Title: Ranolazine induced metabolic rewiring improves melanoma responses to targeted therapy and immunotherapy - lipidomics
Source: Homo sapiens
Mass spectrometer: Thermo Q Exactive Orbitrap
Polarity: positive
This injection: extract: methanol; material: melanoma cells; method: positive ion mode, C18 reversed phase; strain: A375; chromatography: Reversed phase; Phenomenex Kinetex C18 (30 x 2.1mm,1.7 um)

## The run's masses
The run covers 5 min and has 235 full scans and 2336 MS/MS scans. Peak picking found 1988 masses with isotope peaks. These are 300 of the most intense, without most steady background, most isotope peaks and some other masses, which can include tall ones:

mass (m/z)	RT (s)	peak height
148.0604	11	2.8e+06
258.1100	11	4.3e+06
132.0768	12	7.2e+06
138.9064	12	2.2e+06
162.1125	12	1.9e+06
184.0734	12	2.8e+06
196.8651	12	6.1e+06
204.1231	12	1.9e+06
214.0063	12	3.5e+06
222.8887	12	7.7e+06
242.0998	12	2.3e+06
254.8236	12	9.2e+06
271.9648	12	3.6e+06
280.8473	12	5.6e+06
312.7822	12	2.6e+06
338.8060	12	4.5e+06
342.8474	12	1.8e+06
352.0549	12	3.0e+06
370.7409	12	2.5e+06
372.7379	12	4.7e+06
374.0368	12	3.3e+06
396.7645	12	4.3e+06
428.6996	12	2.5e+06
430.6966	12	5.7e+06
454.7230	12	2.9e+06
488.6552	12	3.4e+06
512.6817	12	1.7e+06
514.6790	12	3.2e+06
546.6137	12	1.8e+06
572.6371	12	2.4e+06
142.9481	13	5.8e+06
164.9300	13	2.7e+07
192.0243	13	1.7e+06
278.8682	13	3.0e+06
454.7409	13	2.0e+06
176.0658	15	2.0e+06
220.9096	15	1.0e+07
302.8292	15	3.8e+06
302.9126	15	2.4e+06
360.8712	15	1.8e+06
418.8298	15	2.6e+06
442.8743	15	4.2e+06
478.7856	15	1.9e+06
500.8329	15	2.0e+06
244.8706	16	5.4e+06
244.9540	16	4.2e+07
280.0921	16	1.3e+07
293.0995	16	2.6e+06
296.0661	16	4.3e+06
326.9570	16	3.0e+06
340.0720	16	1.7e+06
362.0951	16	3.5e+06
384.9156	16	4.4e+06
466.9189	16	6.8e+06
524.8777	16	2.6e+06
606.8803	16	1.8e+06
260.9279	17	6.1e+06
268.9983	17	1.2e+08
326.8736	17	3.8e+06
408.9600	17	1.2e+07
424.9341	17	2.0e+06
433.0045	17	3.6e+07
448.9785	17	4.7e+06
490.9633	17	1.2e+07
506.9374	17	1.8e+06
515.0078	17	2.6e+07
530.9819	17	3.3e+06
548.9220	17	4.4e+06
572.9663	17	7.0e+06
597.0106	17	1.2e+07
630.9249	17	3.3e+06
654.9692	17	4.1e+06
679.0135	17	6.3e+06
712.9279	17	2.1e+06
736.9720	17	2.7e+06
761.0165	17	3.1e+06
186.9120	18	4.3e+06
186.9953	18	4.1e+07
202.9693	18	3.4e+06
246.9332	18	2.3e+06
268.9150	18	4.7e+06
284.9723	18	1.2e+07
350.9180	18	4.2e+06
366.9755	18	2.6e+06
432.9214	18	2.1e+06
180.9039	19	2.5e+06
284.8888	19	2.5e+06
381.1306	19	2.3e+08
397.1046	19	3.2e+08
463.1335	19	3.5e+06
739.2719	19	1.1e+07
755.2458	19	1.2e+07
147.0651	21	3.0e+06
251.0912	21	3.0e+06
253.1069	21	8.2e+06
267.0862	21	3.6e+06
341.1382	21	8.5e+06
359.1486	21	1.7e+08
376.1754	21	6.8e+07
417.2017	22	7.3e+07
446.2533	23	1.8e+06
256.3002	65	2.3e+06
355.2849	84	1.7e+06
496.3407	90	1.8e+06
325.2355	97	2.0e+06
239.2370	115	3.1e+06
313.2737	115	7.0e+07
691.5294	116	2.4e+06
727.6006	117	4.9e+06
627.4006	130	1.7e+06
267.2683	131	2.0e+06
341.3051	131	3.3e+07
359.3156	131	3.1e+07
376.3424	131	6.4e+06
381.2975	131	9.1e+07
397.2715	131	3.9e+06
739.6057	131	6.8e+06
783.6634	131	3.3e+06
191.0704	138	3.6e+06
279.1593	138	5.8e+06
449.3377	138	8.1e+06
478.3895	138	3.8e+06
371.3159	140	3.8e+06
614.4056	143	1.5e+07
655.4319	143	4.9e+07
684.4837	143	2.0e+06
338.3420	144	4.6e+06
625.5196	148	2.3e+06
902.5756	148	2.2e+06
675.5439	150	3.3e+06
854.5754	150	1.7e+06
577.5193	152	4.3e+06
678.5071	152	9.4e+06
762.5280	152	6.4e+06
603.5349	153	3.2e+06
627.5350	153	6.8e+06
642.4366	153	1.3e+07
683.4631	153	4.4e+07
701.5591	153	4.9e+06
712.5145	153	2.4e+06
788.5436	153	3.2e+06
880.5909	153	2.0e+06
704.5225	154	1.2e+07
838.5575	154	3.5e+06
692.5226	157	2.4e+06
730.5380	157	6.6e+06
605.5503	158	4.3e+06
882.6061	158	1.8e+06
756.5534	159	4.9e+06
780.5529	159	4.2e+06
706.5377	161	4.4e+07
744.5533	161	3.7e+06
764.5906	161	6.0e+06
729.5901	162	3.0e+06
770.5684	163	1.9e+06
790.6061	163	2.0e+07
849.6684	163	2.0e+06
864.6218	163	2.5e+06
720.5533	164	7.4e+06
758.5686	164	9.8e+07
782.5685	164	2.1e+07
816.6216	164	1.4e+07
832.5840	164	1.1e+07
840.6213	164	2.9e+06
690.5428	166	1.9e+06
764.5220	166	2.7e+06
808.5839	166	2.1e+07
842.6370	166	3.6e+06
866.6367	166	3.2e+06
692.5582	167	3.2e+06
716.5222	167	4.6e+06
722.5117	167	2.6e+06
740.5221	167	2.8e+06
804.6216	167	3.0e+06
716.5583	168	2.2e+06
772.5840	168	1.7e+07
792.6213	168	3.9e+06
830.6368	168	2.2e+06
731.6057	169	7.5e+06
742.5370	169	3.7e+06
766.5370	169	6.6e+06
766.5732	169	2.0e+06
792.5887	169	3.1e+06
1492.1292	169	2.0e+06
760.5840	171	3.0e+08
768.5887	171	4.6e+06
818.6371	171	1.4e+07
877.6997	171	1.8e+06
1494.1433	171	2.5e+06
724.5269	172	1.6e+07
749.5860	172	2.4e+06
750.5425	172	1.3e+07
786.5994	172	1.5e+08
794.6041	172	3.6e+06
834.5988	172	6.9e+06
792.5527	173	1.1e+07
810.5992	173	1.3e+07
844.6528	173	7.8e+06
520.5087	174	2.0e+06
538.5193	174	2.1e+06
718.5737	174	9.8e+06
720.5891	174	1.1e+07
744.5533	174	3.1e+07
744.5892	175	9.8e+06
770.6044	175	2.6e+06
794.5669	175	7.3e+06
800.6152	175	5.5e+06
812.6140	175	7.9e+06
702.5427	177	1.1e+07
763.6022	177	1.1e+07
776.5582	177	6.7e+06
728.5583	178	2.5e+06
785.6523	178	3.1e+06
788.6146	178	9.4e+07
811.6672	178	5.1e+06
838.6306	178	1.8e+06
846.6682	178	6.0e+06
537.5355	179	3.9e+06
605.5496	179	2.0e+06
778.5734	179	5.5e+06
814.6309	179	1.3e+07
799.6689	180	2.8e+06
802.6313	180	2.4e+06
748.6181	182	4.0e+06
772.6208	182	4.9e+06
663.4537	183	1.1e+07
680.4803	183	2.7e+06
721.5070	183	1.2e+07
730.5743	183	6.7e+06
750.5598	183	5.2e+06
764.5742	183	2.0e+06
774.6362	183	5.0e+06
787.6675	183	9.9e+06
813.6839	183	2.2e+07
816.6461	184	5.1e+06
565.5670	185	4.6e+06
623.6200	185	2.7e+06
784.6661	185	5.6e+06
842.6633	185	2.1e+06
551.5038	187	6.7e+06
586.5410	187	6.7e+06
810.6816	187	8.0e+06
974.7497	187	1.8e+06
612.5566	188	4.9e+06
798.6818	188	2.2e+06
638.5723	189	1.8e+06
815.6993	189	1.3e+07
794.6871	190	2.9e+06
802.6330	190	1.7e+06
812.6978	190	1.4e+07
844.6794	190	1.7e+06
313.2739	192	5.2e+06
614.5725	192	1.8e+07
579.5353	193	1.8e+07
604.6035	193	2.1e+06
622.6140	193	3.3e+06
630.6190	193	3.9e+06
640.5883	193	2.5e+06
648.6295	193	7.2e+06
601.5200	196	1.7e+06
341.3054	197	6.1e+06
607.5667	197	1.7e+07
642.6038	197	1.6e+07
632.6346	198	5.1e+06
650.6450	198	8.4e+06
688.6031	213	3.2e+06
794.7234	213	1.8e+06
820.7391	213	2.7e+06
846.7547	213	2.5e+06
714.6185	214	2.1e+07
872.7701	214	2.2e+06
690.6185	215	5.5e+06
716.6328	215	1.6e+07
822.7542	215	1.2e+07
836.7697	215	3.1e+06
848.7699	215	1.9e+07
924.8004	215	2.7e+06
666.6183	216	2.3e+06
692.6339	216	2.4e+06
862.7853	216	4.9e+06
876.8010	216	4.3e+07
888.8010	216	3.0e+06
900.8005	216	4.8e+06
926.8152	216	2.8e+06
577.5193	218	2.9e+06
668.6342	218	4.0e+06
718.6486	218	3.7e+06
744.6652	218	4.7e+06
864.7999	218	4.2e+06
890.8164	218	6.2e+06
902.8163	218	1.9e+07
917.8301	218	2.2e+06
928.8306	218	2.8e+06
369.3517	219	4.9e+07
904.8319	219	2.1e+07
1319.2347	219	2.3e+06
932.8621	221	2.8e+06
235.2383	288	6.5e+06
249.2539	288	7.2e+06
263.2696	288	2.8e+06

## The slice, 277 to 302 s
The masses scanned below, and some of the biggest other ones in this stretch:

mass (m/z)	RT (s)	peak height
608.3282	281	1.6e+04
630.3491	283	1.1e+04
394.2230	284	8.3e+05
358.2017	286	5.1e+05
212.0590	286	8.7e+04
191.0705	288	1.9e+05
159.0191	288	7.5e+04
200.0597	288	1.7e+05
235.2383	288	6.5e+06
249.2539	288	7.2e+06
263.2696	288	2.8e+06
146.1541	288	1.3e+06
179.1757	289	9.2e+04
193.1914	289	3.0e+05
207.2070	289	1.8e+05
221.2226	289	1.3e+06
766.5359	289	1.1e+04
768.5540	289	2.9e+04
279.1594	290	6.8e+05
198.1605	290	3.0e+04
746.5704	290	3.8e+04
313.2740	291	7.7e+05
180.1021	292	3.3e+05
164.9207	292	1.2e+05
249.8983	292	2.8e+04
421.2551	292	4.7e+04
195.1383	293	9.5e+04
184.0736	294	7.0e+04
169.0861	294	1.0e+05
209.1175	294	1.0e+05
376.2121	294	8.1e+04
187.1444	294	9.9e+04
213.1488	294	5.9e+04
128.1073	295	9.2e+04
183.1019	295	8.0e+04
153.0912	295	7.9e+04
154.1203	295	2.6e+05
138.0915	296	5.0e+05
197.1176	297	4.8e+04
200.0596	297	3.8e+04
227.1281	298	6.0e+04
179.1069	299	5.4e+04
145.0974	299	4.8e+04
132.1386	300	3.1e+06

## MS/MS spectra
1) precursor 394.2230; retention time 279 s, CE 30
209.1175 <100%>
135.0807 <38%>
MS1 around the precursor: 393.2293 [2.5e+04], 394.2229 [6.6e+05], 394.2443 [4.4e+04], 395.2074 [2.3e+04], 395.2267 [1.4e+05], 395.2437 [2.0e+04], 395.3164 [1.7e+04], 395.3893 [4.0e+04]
[M+NH4]+ of C21H28O6: Bisphenol A bis(2,3-dihydroxypropyl) ether, CC(C)(c1ccc(OCC(O)CO)cc1)c1ccc(OCC(O)CO)cc1. Estimated probability 0.92. Class: Benzene and substituted derivatives.
Ranked candidates for C21H28O6 [M+NH4]+:
Bisphenol A bis(2,3-dihydroxypropyl) ether, CC(C)(c1ccc(OCC(O)CO)cc1)c1ccc(OCC(O)CO)cc1 0.92
none of these 0.08
Peak formulas, by exact mass:
135.0807: C9H11O+
209.1175: C12H17O3+ (*C(C)(C)c1ccc(OCC(O)CO)cc1)

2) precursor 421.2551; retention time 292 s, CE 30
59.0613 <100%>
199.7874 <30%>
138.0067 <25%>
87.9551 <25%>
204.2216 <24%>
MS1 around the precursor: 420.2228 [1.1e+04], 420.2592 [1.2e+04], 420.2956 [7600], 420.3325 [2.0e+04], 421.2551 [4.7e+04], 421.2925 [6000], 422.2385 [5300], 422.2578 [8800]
By mass alone: 59.0613 C2H7N2+. Ranked ion formulas (unconfirmed): C19H37N2O8+ 0.15.

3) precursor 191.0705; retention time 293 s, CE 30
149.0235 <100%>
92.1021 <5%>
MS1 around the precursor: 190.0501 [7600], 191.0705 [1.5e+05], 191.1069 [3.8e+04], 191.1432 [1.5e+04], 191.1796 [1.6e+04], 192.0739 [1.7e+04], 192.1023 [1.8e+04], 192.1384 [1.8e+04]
Ion formula C11H11O3+; adduct and structure open. Estimated probability 0.99.
Ranked candidates for C11H12O4 [M+H-H2O]+:
2-propoxycarbonylbenzoic acid, CCCOC(=O)c1ccccc1C(=O)O 0.40
none of these 0.60
Peak formulas, by exact mass:
149.0235: C8H5O3+ (C3H6 lost)

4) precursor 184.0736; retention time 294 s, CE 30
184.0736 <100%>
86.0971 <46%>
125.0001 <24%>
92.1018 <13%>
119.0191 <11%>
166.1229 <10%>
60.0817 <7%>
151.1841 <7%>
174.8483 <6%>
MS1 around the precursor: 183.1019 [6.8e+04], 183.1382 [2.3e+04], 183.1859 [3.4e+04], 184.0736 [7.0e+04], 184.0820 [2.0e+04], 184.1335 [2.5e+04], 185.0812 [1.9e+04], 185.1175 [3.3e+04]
Ion formula C5H15NO4P+; adduct and structure open. Possibly formed in the source. Estimated probability 1.00.
Peak formulas, by exact mass:
60.0817: C3H10N+
86.0971: C5H12N+ (H3PO4 lost)
125.0001: C2H6O4P+ (C3H9N lost)
184.0736: C5H15NO4P+ (precursor)

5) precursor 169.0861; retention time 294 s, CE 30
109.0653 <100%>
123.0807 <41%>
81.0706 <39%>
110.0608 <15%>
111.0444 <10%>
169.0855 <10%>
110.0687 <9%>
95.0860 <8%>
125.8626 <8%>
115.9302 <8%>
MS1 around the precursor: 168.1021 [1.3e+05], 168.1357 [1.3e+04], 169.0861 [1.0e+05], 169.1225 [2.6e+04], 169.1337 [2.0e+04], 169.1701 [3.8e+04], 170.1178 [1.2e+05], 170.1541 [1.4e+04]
Likely formula C9H12O3 ([M+H]+, ion C9H13O3+). Estimated probability 0.92.
Ranked candidates for C9H12O3 [M+H]+:
3-methyl-2-(3-oxobutyl)-2H-furan-5-one, CC(=O)CCC1OC(=O)C=C1C 0.40
3,5-dimethyl-5-(2-oxopropyl)furan-2-one, CC(=O)CC1(C)C=C(C)C(=O)O1 0.10
CC(=O)CCC1=C(C)COC1=O (in silico) 0.05
none of these 0.45
Peak formulas, by exact mass:
81.0706: C6H9+ (C3H4O3 lost)
95.0860: C7H11+ (C2H2O3 lost)
109.0653: C7H9O+ (C2H4O2 lost)
111.0444: C6H7O2+ (C3H6O lost)
123.0807: C8H11O+ (CH2O2 lost)
169.0855: C9H13O3+ (precursor)

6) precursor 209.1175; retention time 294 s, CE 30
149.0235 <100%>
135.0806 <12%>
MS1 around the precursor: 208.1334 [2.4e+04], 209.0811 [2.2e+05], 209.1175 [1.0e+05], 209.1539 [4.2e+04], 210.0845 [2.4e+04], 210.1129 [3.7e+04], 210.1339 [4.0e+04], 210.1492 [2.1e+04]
Tentative composition C12H17O3+. This scan alone may not settle the call. Much of the strong signal is not assigned to this ion. The spectrum may be mixed.

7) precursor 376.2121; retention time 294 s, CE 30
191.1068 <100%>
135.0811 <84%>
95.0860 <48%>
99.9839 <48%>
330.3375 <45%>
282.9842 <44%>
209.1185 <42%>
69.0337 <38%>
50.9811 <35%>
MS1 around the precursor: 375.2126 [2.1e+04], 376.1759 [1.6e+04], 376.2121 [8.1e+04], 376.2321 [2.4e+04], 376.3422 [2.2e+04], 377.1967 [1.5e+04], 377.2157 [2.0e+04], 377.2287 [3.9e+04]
[M+NH4]+ of C21H26O5, probably Bisphenol A (2,3-dihydroxypropyl) glycidyl ether, CC(C)(c1ccc(OCC(O)CO)cc1)c1ccc(OCC2CO2)cc1. Estimated probability 0.79.
Ranked candidates for C21H26O5 [M+NH4]+:
Bisphenol A (2,3-dihydroxypropyl) glycidyl ether, CC(C)(c1ccc(OCC(O)CO)cc1)c1ccc(OCC2CO2)cc1 0.79
COC(O)COc1ccc(C(C)(C)c2ccc(OCC3CO3)cc2)cc1 0.09
none of these 0.12
Peak formulas, by exact mass:
69.0337: C4H5O+
95.0860: C7H11+
135.0811: C9H11O+
191.1068: C12H15O2+ (*C(C)(C)c1ccc(OCC2CO2)cc1)
209.1185: C12H17O3+ (*C(C)(C)c1ccc(OCC(O)CO)cc1)

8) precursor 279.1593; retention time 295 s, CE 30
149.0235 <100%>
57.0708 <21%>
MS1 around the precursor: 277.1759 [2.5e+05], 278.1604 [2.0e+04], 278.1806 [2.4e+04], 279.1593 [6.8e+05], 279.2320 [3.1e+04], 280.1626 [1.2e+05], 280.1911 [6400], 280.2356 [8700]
Tentatively Diisobutyl phthalate, CC(C)COC(=O)c1ccccc1C(=O)OCC(C)C or a related isomer (C16H22O4, [M+H]+). Estimated probability 0.52. Class: Benzene and substituted derivatives.
Peak formulas, by exact mass:
57.0708: C4H9+
149.0235: C8H5O3+

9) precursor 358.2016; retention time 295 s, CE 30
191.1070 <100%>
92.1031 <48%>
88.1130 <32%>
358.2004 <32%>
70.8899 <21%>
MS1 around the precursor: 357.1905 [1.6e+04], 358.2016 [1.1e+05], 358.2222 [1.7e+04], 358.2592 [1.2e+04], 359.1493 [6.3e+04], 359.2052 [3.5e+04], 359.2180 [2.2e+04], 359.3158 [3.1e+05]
Ion formula C21H28NO4+; adduct and structure open. Estimated probability 0.95.
Peak formulas, by exact mass:
88.1130: C5H14N+
191.1070: C12H15O2+
358.2004: C21H28NO4+ (precursor)

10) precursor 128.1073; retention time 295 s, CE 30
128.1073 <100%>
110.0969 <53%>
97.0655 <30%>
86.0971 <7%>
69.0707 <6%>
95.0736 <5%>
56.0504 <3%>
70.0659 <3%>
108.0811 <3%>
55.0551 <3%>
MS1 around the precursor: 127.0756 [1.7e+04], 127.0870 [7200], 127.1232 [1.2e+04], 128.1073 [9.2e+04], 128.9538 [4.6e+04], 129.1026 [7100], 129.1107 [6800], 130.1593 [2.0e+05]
Likely formula C7H13NO ([M+H]+, ion C7H14NO+). Estimated probability 0.90.
Ranked candidates for C7H13NO [M+H]+:
5-methyliminohexan-2-one, CN=C(C)CCC(C)=O 0.21
none of these 0.79
Peak formulas, by exact mass:
55.0551: C4H7+ (C3H7NO lost)
56.0504: C3H6N+ (C4H8O lost)
69.0707: C5H9+ (C2H5NO lost)
70.0659: C4H8N+ (C3H6O lost)
86.0971: C5H12N+ (C2H2O lost)
97.0655: C6H9O+ (CH5N lost)
110.0969: C7H12N+ (H2O lost)
128.1073: C7H14NO+ (precursor)

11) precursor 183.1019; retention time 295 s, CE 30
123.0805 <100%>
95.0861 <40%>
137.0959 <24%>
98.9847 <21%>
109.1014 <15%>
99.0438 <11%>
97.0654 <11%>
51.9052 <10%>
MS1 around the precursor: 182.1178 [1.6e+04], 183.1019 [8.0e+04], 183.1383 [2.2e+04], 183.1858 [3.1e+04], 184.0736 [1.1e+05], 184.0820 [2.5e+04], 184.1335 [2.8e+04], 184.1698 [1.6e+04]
Ion formula C10H15O3+; adduct and structure open. Estimated probability 0.99.
Peak formulas, by exact mass:
95.0861: C7H11+ (C3H4O3 lost)
97.0654: C6H9O+ (C4H6O2 lost)
99.0438: C5H7O2+ (C5H8O lost)
109.1014: C8H13+ (C2H2O3 lost)
123.0805: C8H11O+ (C2H4O2 lost)
137.0959: C9H13O+ (CH2O2 lost)

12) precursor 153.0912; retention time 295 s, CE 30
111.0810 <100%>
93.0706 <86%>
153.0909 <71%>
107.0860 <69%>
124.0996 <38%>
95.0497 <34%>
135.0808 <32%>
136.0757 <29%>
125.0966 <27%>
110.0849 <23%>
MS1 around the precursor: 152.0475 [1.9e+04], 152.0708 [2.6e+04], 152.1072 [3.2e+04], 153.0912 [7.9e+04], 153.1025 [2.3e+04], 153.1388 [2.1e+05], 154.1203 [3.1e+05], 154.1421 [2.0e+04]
Ion formula C9H13O2+; adduct and structure open. Estimated probability 1.00.
Peak formulas, by exact mass:
93.0706: C7H9+ (C2H4O2 lost)
95.0497: C6H7O+ (C3H6O lost)
107.0860: C8H11+ (CH2O2 lost)
111.0810: C7H11O+ (C2H2O lost)
125.0966: C8H13O+ (CO lost)
135.0808: C9H11O+ (H2O lost)
153.0909: C9H13O2+ (precursor)

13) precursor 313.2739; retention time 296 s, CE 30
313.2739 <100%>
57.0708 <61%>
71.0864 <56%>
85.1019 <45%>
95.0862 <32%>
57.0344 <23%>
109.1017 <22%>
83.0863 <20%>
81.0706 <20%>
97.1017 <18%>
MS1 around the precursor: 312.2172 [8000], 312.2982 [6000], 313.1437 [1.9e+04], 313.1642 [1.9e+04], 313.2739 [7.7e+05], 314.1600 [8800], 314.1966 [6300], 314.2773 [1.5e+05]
Ion formula C19H37O3+; adduct and structure open. Estimated probability 1.00. Class: Glycerolipids.
Peak formulas, by exact mass:
57.0344: C3H5O+
57.0708: C4H9+
71.0864: C5H11+
81.0706: C6H9+
83.0863: C6H11+
85.1019: C6H13+
95.0862: C7H11+
97.1017: C7H13+
109.1017: C8H13+
313.2739: C19H37O3+ (precursor)

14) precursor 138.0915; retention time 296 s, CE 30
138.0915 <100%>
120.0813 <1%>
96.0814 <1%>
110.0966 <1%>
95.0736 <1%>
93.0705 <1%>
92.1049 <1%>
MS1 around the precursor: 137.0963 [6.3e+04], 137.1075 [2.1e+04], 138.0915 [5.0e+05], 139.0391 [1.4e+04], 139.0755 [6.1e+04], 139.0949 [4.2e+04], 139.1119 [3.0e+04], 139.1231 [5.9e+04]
Ion formula C8H12NO+; adduct and structure open. Estimated probability 1.00.
Peak formulas, by exact mass:
93.0705: C7H9+ (CH3NO lost)
96.0814: C6H10N+ (C2H2O lost)
110.0966: C7H12N+ (CO lost)
120.0813: C8H10N+ (H2O lost)
138.0915: C8H12NO+ (precursor)

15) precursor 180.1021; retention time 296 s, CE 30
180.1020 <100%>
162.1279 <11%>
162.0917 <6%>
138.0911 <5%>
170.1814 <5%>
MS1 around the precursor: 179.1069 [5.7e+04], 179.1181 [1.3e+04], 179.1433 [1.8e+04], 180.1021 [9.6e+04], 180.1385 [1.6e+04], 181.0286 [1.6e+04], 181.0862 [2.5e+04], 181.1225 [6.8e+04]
Likely formula C10H13NO2 ([M+H]+, ion C10H14NO2+).

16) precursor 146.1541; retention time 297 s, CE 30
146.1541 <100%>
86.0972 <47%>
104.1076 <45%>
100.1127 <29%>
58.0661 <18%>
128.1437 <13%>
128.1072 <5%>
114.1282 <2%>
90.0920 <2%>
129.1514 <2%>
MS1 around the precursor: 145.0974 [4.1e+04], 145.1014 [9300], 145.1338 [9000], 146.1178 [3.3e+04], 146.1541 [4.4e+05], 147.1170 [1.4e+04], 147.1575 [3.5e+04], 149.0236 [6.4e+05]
Ion formula C8H20NO+; adduct and structure open. Estimated probability 1.00. Class: Organonitrogen compounds.
Peak formulas, by exact mass:
58.0661: C3H8N+ (C5H12O lost)
86.0972: C5H12N+ (C3H8O lost)
90.0920: C4H12NO+ (C4H8 lost)
100.1127: C6H14N+ (C2H6O lost)
104.1076: C5H14NO+ (C3H6 lost)
114.1282: C7H16N+ (CH4O lost)
128.1437: C8H18N+ (H2O lost)
146.1541: C8H20NO+ (precursor)

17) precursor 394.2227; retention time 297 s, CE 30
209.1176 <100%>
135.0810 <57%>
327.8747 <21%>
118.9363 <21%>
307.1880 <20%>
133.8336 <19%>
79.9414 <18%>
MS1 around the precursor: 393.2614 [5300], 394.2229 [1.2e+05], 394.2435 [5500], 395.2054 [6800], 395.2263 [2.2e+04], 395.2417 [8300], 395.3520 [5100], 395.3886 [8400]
[M+NH4]+ of C21H28O6, probably Bisphenol A bis(2,3-dihydroxypropyl) ether, CC(C)(c1ccc(OCC(O)CO)cc1)c1ccc(OCC(O)CO)cc1. Estimated probability 0.84. Class: Benzene and substituted derivatives.
Ranked candidates for C21H28O6 [M+NH4]+:
Bisphenol A bis(2,3-dihydroxypropyl) ether, CC(C)(c1ccc(OCC(O)CO)cc1)c1ccc(OCC(O)CO)cc1 0.84
none of these 0.16
Peak formulas, by exact mass:
135.0810: C9H11O+
209.1176: C12H17O3+ (*C(C)(C)c1ccc(OCC(O)CO)cc1)

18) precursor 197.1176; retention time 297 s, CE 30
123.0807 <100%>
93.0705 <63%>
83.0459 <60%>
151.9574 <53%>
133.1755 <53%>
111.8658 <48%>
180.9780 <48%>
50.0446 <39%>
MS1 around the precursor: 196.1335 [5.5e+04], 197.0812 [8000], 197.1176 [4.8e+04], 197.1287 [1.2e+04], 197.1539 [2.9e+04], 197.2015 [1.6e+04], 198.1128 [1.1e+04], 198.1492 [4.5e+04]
Tentative composition C11H17O3+. The spectrum may be mixed.

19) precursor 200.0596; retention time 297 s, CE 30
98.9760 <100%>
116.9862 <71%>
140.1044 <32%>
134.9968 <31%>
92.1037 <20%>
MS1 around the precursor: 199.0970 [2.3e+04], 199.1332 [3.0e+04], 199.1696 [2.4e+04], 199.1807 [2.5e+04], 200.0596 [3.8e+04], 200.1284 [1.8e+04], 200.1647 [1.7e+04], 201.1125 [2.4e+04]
Likely calcium adduct ion: CaC7H14NO3+. Estimated probability 0.78. The spectrum may be mixed.

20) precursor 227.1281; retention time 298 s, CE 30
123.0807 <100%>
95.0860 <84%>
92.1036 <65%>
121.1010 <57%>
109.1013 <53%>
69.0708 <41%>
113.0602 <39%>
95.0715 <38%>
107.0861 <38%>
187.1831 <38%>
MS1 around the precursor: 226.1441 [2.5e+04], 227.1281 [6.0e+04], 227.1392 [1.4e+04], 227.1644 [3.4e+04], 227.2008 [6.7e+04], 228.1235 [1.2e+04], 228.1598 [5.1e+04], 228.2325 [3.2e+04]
Tentative composition C12H19O4+. Estimated probability 0.70. The spectrum may be mixed.
Peak formulas, by exact mass:
69.0708: C5H9+
95.0860: C7H11+
107.0861: C8H11+
109.1013: C8H13+
113.0602: C6H9O2+
121.1010: C9H13+
123.0807: C8H11O+

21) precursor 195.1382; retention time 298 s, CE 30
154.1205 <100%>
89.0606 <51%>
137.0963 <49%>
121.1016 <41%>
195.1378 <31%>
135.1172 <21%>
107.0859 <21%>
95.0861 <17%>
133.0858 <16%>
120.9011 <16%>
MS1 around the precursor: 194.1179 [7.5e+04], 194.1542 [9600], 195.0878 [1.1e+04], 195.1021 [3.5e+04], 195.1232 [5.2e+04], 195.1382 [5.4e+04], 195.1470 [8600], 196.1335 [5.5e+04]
Likely formula C12H18O2 ([M+H]+, ion C12H19O2+). Estimated probability 0.96. The spectrum may be mixed.
Peak formulas, by exact mass:
95.0861: C7H11+
107.0859: C8H11+ (C4H8O2 lost)
121.1016: C9H13+ (C3H6O2 lost)
135.1172: C10H15+ (C2H4O2 lost)
137.0963: C9H13O+ (C3H6O lost)
195.1378: C12H19O2+ (precursor)

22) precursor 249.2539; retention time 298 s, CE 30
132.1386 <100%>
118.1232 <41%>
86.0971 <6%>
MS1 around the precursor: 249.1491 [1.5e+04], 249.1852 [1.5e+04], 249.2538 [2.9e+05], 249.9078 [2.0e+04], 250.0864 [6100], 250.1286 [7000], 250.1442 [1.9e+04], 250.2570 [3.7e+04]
By mass alone: 132.1386 C7H18NO+, 118.1232 C6H16NO+.

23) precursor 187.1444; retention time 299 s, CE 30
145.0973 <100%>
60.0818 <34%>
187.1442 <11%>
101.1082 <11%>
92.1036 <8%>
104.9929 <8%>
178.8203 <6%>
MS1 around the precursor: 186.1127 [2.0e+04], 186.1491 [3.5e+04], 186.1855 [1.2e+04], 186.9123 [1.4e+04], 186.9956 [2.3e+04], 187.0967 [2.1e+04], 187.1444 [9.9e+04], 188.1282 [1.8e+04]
Ion formula C9H19N2O2+; adduct and structure open. Another ion of the same compound would help confirm this. Estimated probability 0.96.
Peak formulas, by exact mass:
60.0818: C3H10N+
101.1082: C5H13N2+ (C4H6O2 lost)
145.0973: C6H13N2O2+ (C3H6 lost)
187.1442: C9H19N2O2+ (precursor)

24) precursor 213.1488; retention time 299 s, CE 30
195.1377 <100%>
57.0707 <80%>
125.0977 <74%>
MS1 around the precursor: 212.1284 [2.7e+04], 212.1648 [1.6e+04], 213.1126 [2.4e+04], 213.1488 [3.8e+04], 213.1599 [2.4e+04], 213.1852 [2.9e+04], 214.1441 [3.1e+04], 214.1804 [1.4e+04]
Tentative composition C12H21O3+. Estimated probability 0.83. The spectrum may be mixed.
Ranked candidates for C12H20O3 [M+H]+:
5,7,9-trioxadispiro[5.1.58.26]pentadecane, C1CCC2(CCC3(CCCCO3)O2)OC1 0.14
4-methyl-3-prop-1-en-2-yl-1,2,5-trioxaspiro[5.5]undecane, C=C(C)C1OOC2(CCCCC2)OC1C 0.04
C=CCC1OCC2(O)COC(CCC)C12 0.04
none of these 0.78
Peak formulas, by exact mass:
57.0707: C4H9+
125.0977: C8H13O+ (C4H8O2 lost)

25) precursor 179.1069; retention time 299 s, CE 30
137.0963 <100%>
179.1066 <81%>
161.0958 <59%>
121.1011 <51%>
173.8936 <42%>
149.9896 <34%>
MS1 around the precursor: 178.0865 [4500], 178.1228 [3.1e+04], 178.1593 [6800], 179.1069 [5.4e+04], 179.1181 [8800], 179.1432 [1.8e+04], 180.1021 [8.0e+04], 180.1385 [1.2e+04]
Ion formula C11H15O2+; adduct and structure open. Estimated probability 0.98.
Peak formulas, by exact mass:
121.1011: C9H13+ (C2H2O2 lost)
137.0963: C9H13O+ (C2H2O lost)
179.1066: C11H15O2+ (precursor)

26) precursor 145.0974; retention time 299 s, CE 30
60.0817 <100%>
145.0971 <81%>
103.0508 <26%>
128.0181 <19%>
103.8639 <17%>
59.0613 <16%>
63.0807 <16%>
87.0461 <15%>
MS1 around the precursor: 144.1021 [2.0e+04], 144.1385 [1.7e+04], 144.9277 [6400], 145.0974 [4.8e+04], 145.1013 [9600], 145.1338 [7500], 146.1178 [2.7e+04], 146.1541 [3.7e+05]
Ion formula C6H13N2O2+; adduct and structure open. Estimated probability 0.93.
Peak formulas, by exact mass:
59.0613: C2H7N2+ (C4H6O2 lost)
60.0817: C3H10N+ (C3H3NO2 lost)
103.0508: C3H7N2O2+ (C3H6 lost)
145.0971: C6H13N2O2+ (precursor)

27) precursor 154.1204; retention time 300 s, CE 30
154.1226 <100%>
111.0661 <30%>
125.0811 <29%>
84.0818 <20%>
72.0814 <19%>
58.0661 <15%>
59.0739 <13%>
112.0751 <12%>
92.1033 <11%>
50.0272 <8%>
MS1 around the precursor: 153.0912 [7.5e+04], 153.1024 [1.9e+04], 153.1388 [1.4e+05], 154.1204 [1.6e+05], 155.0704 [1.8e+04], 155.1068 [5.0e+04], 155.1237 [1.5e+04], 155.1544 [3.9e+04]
Tentative composition C7H17NNaO+. This scan alone may not settle the call. Estimated probability 0.71.
Ranked candidates for C7H17NO [M+Na]+:
N,N-diethylpropan-2-amine oxide, CC[N+]([O-])(CC)C(C)C 0.18
N,N-diethylpropan-1-amine oxide, CCC[N+]([O-])(CC)CC (in silico) 0.05
none of these 0.77
Peak formulas, by exact mass:
58.0661: C3H8N+ (C4H9NaO lost)
72.0814: C4H10N+ (C3H7NaO lost)
84.0818: C5H10N+
154.1226: C7H17NNaO+ (precursor)

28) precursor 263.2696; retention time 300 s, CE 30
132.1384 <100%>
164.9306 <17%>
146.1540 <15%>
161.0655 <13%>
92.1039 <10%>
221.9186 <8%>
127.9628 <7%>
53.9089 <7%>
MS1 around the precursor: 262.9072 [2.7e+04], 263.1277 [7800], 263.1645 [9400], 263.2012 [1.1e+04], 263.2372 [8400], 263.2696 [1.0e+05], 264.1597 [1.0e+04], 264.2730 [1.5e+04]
Likely formula C7H17NO ([2M+H]+, ion C14H35N2O2+). Estimated probability 0.73. Class: Organonitrogen compounds. Another ion of the same compound would help confirm this.
Peak formulas, by exact mass:
132.1384: C7H18NO+
146.1540: C8H20NO+

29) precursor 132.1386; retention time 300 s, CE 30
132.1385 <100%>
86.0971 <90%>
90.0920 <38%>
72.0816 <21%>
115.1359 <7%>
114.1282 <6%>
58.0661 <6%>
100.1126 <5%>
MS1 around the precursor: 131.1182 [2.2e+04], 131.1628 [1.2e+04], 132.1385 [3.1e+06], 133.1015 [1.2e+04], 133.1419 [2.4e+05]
Ion formula C7H18NO+; adduct and structure open. Estimated probability 1.00. Class: Organonitrogen compounds.
Peak formulas, by exact mass:
58.0661: C3H8N+ (C4H10O lost)
72.0816: C4H10N+ (C3H8O lost)
86.0971: C5H12N+ (C2H6O lost)
90.0920: C4H12NO+ (C3H6 lost)
100.1126: C6H14N+ (CH4O lost)
114.1282: C7H16N+ (H2O lost)
132.1385: C7H18NO+ (precursor)

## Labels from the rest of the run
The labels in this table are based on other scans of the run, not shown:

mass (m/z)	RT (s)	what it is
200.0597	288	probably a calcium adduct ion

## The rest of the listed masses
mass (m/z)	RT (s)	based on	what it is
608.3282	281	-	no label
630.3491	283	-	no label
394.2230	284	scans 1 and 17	Bisphenol A bis(2,3-dihydroxypropyl) ether, C21H28O6 [M+NH4]+, usually a lab contaminant
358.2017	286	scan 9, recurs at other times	C21H28NO4+ (perhaps background, or a peak's tail)
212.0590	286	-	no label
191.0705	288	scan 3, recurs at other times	C11H11O3+ (perhaps background, or a peak's tail)
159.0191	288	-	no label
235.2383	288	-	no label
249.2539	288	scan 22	no label
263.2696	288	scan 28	probably C7H17NO [2M+H]+
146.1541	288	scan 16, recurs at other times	C8H20NO+ (perhaps background, or a peak's tail)
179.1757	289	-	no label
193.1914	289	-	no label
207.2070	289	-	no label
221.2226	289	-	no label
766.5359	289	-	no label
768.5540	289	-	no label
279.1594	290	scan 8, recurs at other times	tentatively Diisobutyl phthalate or an isomer, C16H22O4 [M+H]+, usually a lab contaminant (perhaps background, or a peak's tail)
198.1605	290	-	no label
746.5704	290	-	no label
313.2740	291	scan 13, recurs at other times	C19H37O3+ (perhaps background, or a peak's tail)
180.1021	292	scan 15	probably C10H13NO2 [M+H]+
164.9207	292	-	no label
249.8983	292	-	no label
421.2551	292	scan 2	no label
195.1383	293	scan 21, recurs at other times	probably C12H18O2 [M+H]+ (the spectrum may be mixed) (perhaps background, or a peak's tail)
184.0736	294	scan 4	C5H15NO4P+
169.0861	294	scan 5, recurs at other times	probably C9H12O3 [M+H]+ (perhaps background, or a peak's tail)
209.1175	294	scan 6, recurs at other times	tentatively C12H17O3+ (the spectrum may be mixed) (perhaps background, or a peak's tail)
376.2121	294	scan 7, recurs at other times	likely Bisphenol A (2,3-dihydroxypropyl) glycidyl ether, C21H26O5 [M+NH4]+, usually a lab contaminant (perhaps background, or a peak's tail)
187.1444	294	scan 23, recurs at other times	probably C9H19N2O2+ (perhaps background, or a peak's tail)
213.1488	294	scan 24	tentatively C12H21O3+ (the spectrum may be mixed)
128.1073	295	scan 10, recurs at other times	probably C7H13NO [M+H]+ (perhaps background, or a peak's tail)
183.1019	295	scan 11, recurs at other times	C10H15O3+ (perhaps background, or a peak's tail)
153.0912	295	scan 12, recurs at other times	C9H13O2+ (perhaps background, or a peak's tail)
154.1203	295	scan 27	tentatively C7H17NNaO+
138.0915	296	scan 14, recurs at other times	C8H12NO+ (perhaps background, or a peak's tail)
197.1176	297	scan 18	tentatively C11H17O3+ (the spectrum may be mixed)
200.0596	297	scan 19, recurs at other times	probably a calcium adduct ion (perhaps background, or a peak's tail)
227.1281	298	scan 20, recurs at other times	tentatively C12H19O4+ (the spectrum may be mixed) (perhaps background, or a peak's tail)
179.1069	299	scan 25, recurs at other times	C11H15O2+ (perhaps background, or a peak's tail)
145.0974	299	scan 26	C6H13N2O2+
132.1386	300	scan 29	C7H18NO+